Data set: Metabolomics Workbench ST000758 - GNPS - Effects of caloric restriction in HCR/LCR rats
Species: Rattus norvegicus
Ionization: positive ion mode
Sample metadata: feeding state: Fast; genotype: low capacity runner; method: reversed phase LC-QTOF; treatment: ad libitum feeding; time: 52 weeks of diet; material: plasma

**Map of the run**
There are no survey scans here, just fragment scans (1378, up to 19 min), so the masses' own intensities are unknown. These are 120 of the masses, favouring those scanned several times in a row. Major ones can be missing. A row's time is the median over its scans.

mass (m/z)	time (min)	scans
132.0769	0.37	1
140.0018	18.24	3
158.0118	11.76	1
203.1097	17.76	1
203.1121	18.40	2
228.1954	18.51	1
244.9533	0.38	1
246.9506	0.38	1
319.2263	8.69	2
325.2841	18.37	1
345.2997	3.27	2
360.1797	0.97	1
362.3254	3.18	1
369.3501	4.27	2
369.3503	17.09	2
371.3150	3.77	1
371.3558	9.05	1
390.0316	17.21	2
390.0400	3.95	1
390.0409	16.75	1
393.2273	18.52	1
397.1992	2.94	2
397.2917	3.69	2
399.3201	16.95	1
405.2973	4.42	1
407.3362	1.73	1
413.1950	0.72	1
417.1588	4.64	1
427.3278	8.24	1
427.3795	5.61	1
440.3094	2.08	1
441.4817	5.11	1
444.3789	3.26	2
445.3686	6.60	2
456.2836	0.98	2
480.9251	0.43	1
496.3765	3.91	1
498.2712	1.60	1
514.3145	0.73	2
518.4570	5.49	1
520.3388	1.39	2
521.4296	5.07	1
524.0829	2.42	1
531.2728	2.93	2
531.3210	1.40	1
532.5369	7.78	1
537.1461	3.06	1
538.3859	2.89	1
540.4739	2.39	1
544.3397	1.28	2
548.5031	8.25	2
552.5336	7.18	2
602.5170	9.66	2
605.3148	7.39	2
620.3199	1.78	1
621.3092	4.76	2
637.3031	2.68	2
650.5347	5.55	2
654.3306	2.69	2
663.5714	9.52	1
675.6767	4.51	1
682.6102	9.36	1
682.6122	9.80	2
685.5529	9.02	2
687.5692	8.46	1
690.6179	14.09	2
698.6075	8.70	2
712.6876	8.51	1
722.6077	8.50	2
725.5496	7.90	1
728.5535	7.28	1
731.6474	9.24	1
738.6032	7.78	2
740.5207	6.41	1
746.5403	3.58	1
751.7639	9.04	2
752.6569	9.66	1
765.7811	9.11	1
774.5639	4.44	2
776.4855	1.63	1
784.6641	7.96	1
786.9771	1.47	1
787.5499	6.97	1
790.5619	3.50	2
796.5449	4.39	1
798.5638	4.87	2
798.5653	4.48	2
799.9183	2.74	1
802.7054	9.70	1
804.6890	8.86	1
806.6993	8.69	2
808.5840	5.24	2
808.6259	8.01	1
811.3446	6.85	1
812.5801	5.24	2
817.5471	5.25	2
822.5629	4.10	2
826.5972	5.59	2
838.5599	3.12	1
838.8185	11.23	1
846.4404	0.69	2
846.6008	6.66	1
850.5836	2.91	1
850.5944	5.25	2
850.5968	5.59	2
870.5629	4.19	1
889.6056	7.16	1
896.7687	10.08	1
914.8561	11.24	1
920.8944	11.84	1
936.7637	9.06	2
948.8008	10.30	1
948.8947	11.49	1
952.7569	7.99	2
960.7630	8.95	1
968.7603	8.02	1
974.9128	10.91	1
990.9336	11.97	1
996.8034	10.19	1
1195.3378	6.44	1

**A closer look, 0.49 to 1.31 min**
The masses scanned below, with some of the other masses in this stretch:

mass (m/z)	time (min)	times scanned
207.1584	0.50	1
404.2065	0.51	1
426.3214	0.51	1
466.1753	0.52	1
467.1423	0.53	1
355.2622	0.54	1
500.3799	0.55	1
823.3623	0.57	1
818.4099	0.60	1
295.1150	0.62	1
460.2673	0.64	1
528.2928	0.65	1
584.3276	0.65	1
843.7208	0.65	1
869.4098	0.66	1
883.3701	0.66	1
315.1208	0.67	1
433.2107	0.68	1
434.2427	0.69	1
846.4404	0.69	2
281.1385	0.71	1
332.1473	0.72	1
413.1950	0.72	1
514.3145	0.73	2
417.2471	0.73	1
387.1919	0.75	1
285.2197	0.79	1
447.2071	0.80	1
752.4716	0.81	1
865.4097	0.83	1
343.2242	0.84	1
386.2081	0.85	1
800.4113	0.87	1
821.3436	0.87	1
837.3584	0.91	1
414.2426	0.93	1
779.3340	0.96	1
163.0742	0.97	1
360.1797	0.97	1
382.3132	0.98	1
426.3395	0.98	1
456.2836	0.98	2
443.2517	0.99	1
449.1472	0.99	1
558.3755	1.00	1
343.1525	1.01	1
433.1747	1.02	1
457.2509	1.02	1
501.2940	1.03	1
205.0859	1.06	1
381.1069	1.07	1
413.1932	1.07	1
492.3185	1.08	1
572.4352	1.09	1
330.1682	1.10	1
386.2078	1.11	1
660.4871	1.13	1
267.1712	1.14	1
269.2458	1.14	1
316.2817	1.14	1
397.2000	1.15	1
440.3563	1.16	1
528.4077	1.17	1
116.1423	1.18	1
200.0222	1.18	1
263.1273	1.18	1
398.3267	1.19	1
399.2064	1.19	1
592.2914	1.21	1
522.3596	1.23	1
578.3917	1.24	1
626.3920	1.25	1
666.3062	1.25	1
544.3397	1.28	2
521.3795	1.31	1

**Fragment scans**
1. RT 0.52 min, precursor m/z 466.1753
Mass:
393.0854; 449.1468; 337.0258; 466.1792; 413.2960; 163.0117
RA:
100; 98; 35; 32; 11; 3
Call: Ranked ion formulas (unconfirmed): C24H28F3NO3P+ 0.17; C25H28ClF3NO2+ 0.17. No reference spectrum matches.

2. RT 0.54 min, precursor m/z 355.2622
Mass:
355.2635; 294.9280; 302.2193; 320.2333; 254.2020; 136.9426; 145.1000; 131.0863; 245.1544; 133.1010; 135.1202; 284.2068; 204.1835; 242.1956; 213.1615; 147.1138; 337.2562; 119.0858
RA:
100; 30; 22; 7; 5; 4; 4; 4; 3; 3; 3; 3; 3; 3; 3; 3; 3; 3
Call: Tentative composition C24H35O2+.

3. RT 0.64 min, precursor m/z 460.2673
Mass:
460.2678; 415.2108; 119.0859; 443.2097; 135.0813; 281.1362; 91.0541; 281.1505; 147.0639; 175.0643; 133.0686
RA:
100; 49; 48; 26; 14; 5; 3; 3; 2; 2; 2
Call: Precursor loses C2H7N to 415.2108. Small ions: 135.0813 C9H11O+, 119.0859 C9H11+, 91.0541 C7H7+. Formula: undetermined. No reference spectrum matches.

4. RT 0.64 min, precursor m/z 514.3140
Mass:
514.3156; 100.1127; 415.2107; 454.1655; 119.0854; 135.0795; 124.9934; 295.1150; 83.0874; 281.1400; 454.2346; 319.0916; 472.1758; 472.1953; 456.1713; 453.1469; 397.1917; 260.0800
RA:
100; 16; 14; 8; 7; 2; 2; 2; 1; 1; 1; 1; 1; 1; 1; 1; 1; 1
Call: Small ions: 119.0854 C9H11+, 100.1127 C6H14N+. Formula: undetermined. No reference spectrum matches.

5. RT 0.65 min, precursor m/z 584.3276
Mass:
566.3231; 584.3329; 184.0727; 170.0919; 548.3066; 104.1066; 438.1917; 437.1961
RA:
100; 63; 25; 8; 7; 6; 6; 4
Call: Tentative composition C27H46N5O9+. The call may need more than this one scan.
Peaks: 584.3329 = C27H46N5O9+ (precursor); 566.3231 = C27H44N5O8+ (H2O lost); 548.3066 = C27H42N5O7+ (2 H2O lost); 170.0919 = C7H12N3O2+; 104.1066 = C5H14NO+

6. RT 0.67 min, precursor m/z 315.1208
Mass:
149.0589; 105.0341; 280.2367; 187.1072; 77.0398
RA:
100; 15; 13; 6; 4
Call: Composition C18H19O5+; not identified further. A better scan would help confirm this.

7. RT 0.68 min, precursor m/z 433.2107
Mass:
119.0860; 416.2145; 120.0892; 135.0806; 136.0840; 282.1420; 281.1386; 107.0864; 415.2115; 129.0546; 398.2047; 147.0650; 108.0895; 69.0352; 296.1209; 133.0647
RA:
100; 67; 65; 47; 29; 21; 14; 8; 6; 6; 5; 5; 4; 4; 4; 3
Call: Small ions: 119.0860 C9H11+, 107.0864 C8H11+. Formula: undetermined. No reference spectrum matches.

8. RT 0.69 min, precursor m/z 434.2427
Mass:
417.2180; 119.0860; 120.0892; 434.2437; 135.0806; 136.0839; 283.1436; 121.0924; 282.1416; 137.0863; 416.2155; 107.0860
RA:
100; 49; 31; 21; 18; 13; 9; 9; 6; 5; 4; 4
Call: Precursor loses NH3 to 417.2180. Ranked ion formulas (unconfirmed): C26H32N3O3+ 0.84. Top candidate: [M+H]+ of C26H31N3O3. If C26H32N3O3+: peaks explained: 417.2180 C26H29N2O3+, 283.1436 C17H19N2O2+, 135.0806 C9H11O+, 119.0860 C9H11+. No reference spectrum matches.

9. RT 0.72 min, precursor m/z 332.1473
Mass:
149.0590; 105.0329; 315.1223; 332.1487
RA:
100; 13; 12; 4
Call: Likely Diethylene glycol dibenzoate, O=C(OCCOCCOC(=O)c1ccccc1)c1ccccc1 (C18H18O5, [M+NH4]+). Class: Benzene and substituted derivatives.
Possible structures for C18H18O5 [M+NH4]+ (probability): Diethylene glycol dibenzoate, O=C(OCCOCCOC(=O)c1ccccc1)c1ccccc1, p=87%; something else, p=13%
Peaks: 332.1487 = C18H22NO5+ (precursor); 315.1223 = C18H19O5+ (NH3 lost); 149.0590 = C9H9O2+ (*CCOC(=O)c1ccccc1); 105.0329 = C7H5O+ benzoyl

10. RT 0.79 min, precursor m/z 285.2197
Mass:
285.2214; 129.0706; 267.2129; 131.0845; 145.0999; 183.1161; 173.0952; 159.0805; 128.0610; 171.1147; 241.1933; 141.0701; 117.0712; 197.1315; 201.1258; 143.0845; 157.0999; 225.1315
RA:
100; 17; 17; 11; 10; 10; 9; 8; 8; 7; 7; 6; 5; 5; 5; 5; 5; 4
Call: Tentative composition C20H29O+. A better scan would help confirm this.

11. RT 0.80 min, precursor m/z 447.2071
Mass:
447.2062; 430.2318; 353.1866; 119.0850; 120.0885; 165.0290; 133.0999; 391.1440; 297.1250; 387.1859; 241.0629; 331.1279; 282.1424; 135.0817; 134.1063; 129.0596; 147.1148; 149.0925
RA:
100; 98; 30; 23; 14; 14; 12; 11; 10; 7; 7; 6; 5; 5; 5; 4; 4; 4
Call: Precursor loses C4H8 to 391.1440. Small ions: 119.0850 C9H11+. Formula: undetermined. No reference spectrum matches.

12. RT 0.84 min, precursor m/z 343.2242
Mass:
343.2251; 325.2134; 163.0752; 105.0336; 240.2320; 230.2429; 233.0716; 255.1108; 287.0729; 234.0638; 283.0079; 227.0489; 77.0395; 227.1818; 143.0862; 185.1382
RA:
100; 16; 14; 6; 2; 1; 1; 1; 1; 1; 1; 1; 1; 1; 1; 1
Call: Precursor loses H2O to 325.2134. Ranked ion formulas (unconfirmed): C17H31N2O5+ 0.49; C20H32NaO3+ 0.11. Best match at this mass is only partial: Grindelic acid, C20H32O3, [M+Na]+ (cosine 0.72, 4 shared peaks).

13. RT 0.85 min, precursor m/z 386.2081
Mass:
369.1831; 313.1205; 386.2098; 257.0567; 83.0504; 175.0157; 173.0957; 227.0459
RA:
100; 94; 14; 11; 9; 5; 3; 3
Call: Tentative composition C19H33NO5P+.
Peaks: 386.2098 = C19H33NO5P+ (precursor); 369.1831 = C19H30O5P+ (NH3 lost); 313.1205 = C15H22O5P+ (C4H11N lost); 257.0567 = C11H14O5P+; 175.0157 = C6H8O4P+

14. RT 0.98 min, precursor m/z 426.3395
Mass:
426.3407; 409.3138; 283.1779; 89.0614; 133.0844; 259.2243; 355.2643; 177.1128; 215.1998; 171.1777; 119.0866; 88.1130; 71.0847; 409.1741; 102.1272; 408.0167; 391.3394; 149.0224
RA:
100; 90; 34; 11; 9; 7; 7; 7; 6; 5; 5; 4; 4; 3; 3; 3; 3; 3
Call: Tentative composition C21H48NO7+. A better scan would help confirm this.

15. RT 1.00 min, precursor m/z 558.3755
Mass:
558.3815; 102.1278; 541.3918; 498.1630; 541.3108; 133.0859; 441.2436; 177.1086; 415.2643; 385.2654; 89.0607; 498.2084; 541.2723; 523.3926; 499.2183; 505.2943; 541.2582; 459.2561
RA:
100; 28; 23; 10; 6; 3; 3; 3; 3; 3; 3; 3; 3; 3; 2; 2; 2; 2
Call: Small ions: 102.1278 C6H16N+, 89.0607 C4H9O2+. Formula: undetermined. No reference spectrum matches.

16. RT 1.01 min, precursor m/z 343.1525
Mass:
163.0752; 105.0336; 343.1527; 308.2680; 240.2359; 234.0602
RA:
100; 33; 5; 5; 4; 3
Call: [M+H]+ of C20H22O5; best candidate, uncertain: Di(propylene glycol) dibenzoate, CC(COCC(C)OC(=O)c1ccccc1)OC(=O)c1ccccc1. Class: Benzene and substituted derivatives.
Possible structures for C20H22O5 [M+H]+ (probability): Di(propylene glycol) dibenzoate, CC(COCC(C)OC(=O)c1ccccc1)OC(=O)c1ccccc1, p=68%; 2-(2-benzoyloxypropoxy)propyl benzoate, CC(COC(=O)c1ccccc1)OCC(C)OC(=O)c1ccccc1, p=9%; 3-(3-benzoyloxypropoxy)propyl benzoate, O=C(OCCCOCCCOC(=O)c1ccccc1)c1ccccc1, p=8%; 2-(1-benzoyloxypropan-2-yloxy)propyl benzoate, CC(COC(=O)c1ccccc1)OC(C)COC(=O)c1ccccc1, p=8%; something else, p=7%
Peaks: 343.1527 = C20H23O5+ (precursor); 163.0752 = C10H11O2+; 105.0336 = C7H5O+

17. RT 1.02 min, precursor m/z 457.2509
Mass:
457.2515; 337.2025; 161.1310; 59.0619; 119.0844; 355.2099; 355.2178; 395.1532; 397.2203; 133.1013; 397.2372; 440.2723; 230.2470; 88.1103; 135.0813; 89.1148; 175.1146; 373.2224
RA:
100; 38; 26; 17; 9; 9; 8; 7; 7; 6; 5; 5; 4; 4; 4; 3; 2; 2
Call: Small ions: 135.0813 C9H11O+, 133.1013 C10H13+. Formula: undetermined. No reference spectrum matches.

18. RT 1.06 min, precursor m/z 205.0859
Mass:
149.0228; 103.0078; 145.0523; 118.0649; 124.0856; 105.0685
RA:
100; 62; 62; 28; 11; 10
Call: [M+H-H2O]+ of C12H14O4; best candidate, uncertain: Monobutyl phthalate, CCCCOC(=O)c1ccccc1C(=O)O.

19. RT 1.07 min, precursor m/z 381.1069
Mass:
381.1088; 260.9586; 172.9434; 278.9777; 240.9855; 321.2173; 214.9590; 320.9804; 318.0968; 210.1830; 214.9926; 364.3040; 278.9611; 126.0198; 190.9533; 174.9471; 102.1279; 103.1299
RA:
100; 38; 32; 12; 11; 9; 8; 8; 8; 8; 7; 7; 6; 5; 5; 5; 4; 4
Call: Comes out with scan 16, and the two masses fit one molecule, C20H22O5, as [M+H]+ there and [M+K]+ here. From this scan alone: Small ions: 126.0198 C5H4NO3+, 102.1279 C6H16N+. Formula: undetermined. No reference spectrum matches.

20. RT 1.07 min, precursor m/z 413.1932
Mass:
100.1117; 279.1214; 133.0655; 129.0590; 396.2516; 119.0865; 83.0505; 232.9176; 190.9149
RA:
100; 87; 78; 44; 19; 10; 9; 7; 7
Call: Tentative composition C22H30NaO6+.
Peaks: 133.0655 = C9H9O+; 119.0865 = C9H11+

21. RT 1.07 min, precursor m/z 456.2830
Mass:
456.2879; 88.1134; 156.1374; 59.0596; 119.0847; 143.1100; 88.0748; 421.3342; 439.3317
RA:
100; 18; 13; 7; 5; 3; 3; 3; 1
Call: Small ions: 88.0748 C4H10NO+, 59.0596 C2H7N2+. Formula: undetermined. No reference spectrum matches.

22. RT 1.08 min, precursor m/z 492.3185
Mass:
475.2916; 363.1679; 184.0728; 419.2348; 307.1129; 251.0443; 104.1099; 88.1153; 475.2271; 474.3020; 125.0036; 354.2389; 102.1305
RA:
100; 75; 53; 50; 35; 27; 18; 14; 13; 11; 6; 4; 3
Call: Precursor loses NH3 to 475.2916. Ranked ion formulas (unconfirmed): C28H43N3NaO3+ 0.11. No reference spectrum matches.

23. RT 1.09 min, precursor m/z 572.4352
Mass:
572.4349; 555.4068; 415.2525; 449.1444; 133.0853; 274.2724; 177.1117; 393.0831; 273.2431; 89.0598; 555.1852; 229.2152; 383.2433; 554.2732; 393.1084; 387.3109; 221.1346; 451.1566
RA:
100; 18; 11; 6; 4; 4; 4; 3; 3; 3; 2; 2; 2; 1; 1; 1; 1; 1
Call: Composition C28H62NO10+; not identified further. A better scan would help confirm this.

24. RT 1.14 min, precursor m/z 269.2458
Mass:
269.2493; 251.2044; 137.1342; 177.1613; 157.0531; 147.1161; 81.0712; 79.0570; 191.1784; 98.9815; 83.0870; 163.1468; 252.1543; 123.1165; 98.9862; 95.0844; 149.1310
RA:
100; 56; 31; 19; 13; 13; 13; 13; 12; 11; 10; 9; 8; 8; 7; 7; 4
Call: Tentative composition C17H33O2+. A better scan would help confirm this.

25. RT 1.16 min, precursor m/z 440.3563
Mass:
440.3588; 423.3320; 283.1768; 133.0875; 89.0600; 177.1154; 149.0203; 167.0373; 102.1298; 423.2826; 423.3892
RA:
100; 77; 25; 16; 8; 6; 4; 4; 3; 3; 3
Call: [M+NH4]+ of C22H46O7; a weak lead is CCCCCCCCCCOCCOCCOCCOCCOCCOCCO or something close to it.
Peaks: 440.3588 = C22H50NO7+ (precursor); 423.3320 = C22H47O7+ (NH3 lost); 283.1768 = C12H27O7+; 89.0600 = C4H9O2+

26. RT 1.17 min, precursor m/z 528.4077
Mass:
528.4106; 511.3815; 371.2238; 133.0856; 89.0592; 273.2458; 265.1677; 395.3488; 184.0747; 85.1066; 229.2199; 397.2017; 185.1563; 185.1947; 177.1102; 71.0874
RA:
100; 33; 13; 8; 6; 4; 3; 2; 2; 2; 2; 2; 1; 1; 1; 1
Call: Tentative composition C26H58NO9+. A better scan would help confirm this.

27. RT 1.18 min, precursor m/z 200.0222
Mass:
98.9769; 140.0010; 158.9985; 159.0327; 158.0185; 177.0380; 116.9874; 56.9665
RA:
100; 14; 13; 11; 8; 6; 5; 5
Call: Reads as calcium adduct ion (CaC6H10NO4+).

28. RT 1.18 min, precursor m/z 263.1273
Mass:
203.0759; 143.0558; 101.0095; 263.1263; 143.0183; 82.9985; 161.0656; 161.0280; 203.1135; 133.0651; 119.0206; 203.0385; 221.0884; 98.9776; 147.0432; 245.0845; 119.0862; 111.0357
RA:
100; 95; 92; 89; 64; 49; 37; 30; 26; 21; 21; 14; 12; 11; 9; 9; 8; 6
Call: Tentative composition C15H19O4+. The call may need more than this one scan. Some main peaks are unassigned, so the spectrum may be mixed.

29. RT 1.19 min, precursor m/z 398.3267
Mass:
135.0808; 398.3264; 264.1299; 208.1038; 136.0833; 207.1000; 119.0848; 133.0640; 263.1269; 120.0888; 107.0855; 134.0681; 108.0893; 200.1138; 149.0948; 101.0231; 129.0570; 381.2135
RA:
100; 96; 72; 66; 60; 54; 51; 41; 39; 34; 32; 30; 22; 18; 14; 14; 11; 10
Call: Tentative composition C23H44NO4+.

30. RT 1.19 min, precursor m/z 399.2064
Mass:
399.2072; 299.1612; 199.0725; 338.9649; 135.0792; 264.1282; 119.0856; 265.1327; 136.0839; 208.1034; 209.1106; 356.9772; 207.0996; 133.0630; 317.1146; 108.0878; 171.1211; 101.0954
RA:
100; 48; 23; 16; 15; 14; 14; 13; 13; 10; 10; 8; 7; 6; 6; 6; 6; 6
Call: Small ions: 119.0856 C9H11+. Formula: undetermined. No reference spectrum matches.

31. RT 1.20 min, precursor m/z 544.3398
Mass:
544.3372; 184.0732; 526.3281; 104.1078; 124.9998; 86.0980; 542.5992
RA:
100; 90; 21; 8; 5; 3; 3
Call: Composition C26H52NNaO7P+; not identified further. Class: Glycerophospholipids. This ion alone may not settle the call.
Peaks: 544.3372 = C26H52NNaO7P+ (precursor); 526.3281 = C26H50NNaO6P+ (H2O lost); 104.1078 = C5H14NO+

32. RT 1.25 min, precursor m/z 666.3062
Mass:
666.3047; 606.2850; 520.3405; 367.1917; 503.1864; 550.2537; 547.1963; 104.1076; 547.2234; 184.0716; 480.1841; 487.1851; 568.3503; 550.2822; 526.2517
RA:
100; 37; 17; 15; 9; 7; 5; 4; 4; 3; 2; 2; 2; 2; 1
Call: Precursor loses C2H4O2 to 606.2850. Small ions: 104.1076 C5H14NO+. Formula: undetermined. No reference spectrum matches.

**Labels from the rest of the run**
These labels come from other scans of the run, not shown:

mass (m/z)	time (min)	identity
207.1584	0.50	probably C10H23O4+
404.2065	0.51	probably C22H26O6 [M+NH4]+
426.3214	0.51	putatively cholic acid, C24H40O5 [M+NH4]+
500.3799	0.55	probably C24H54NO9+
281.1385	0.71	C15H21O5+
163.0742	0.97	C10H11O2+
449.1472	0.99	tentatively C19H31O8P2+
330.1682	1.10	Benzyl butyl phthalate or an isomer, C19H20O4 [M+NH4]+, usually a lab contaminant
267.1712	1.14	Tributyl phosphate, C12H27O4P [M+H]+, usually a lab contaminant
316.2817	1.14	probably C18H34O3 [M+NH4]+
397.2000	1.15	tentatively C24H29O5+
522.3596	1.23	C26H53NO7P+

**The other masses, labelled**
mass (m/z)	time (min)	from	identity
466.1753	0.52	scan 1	unknown
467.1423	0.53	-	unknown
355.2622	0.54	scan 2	tentatively C24H35O2+
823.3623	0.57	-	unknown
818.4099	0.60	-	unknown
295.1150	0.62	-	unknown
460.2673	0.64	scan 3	unknown
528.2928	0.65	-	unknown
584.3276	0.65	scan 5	tentatively C27H46N5O9+
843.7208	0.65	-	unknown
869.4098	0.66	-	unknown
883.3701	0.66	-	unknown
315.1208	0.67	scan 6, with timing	probably [M+H]+ of the molecule that gives 332.1473 (likely Diethylene glycol dibenzoate), usually a lab contaminant
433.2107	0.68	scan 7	unknown
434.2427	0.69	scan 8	unknown
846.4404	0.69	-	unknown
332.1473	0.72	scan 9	likely Diethylene glycol dibenzoate, C18H18O5 [M+NH4]+, usually a lab contaminant
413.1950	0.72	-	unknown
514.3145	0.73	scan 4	unknown
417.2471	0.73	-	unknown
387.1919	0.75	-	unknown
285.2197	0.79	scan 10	tentatively C20H29O+
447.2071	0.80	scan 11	unknown
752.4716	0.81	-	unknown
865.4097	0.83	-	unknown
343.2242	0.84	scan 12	unknown
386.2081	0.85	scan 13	tentatively C19H33NO5P+
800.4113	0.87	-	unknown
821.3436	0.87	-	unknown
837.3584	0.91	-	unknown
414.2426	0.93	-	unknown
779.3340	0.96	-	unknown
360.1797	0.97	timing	probably [M+NH4]+ of the molecule that gives 343.1525 (tentatively Di(propylene glycol) dibenzoate), usually a lab contaminant
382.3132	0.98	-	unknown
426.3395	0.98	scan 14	tentatively C21H48NO7+
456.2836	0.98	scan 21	unknown
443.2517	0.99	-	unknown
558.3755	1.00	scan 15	unknown
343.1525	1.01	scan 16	tentatively Di(propylene glycol) dibenzoate, C20H22O5 [M+H]+, usually a lab contaminant
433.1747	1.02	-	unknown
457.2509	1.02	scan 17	unknown
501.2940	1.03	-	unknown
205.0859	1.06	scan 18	tentatively Monobutyl phthalate, C12H14O4 [M+H-H2O]+, usually a lab contaminant
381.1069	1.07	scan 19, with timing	probably [M+K]+ of the molecule that gives 343.1525 (tentatively Di(propylene glycol) dibenzoate), usually a lab contaminant
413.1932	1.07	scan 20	tentatively C22H30NaO6+
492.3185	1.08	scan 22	unknown
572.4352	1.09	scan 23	probably C28H62NO10+
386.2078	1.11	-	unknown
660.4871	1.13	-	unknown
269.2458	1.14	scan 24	tentatively C17H33O2+
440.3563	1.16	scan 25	tentatively CCCCCCCCCCOCCOCCOCCOCCOCCOCCO or an isomer, C22H46O7 [M+NH4]+, usually a lab contaminant
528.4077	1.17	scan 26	tentatively C26H58NO9+
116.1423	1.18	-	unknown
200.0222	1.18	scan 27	probably a calcium adduct ion
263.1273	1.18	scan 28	tentatively C15H19O4+ (the spectrum may be mixed)
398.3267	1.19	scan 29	tentatively C23H44NO4+
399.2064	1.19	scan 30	unknown
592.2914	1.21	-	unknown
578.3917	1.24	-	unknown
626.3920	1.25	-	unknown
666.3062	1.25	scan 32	unknown
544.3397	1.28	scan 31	probably C26H52NNaO7P+
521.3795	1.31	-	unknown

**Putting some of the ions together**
- At 0.72 min, 2 masses probably come from one molecule, likely Diethylene glycol dibenzoate (C18H18O5), usually a lab contaminant: 332.1473 [M+NH4]+ and 315.1208 [M+H]+.
- At 1.01 min, 3 masses probably come from one molecule, tentatively Di(propylene glycol) dibenzoate (C20H22O5), usually a lab contaminant: 343.1525 [M+H]+, 360.1797 [M+NH4]+ and 381.1069 [M+K]+.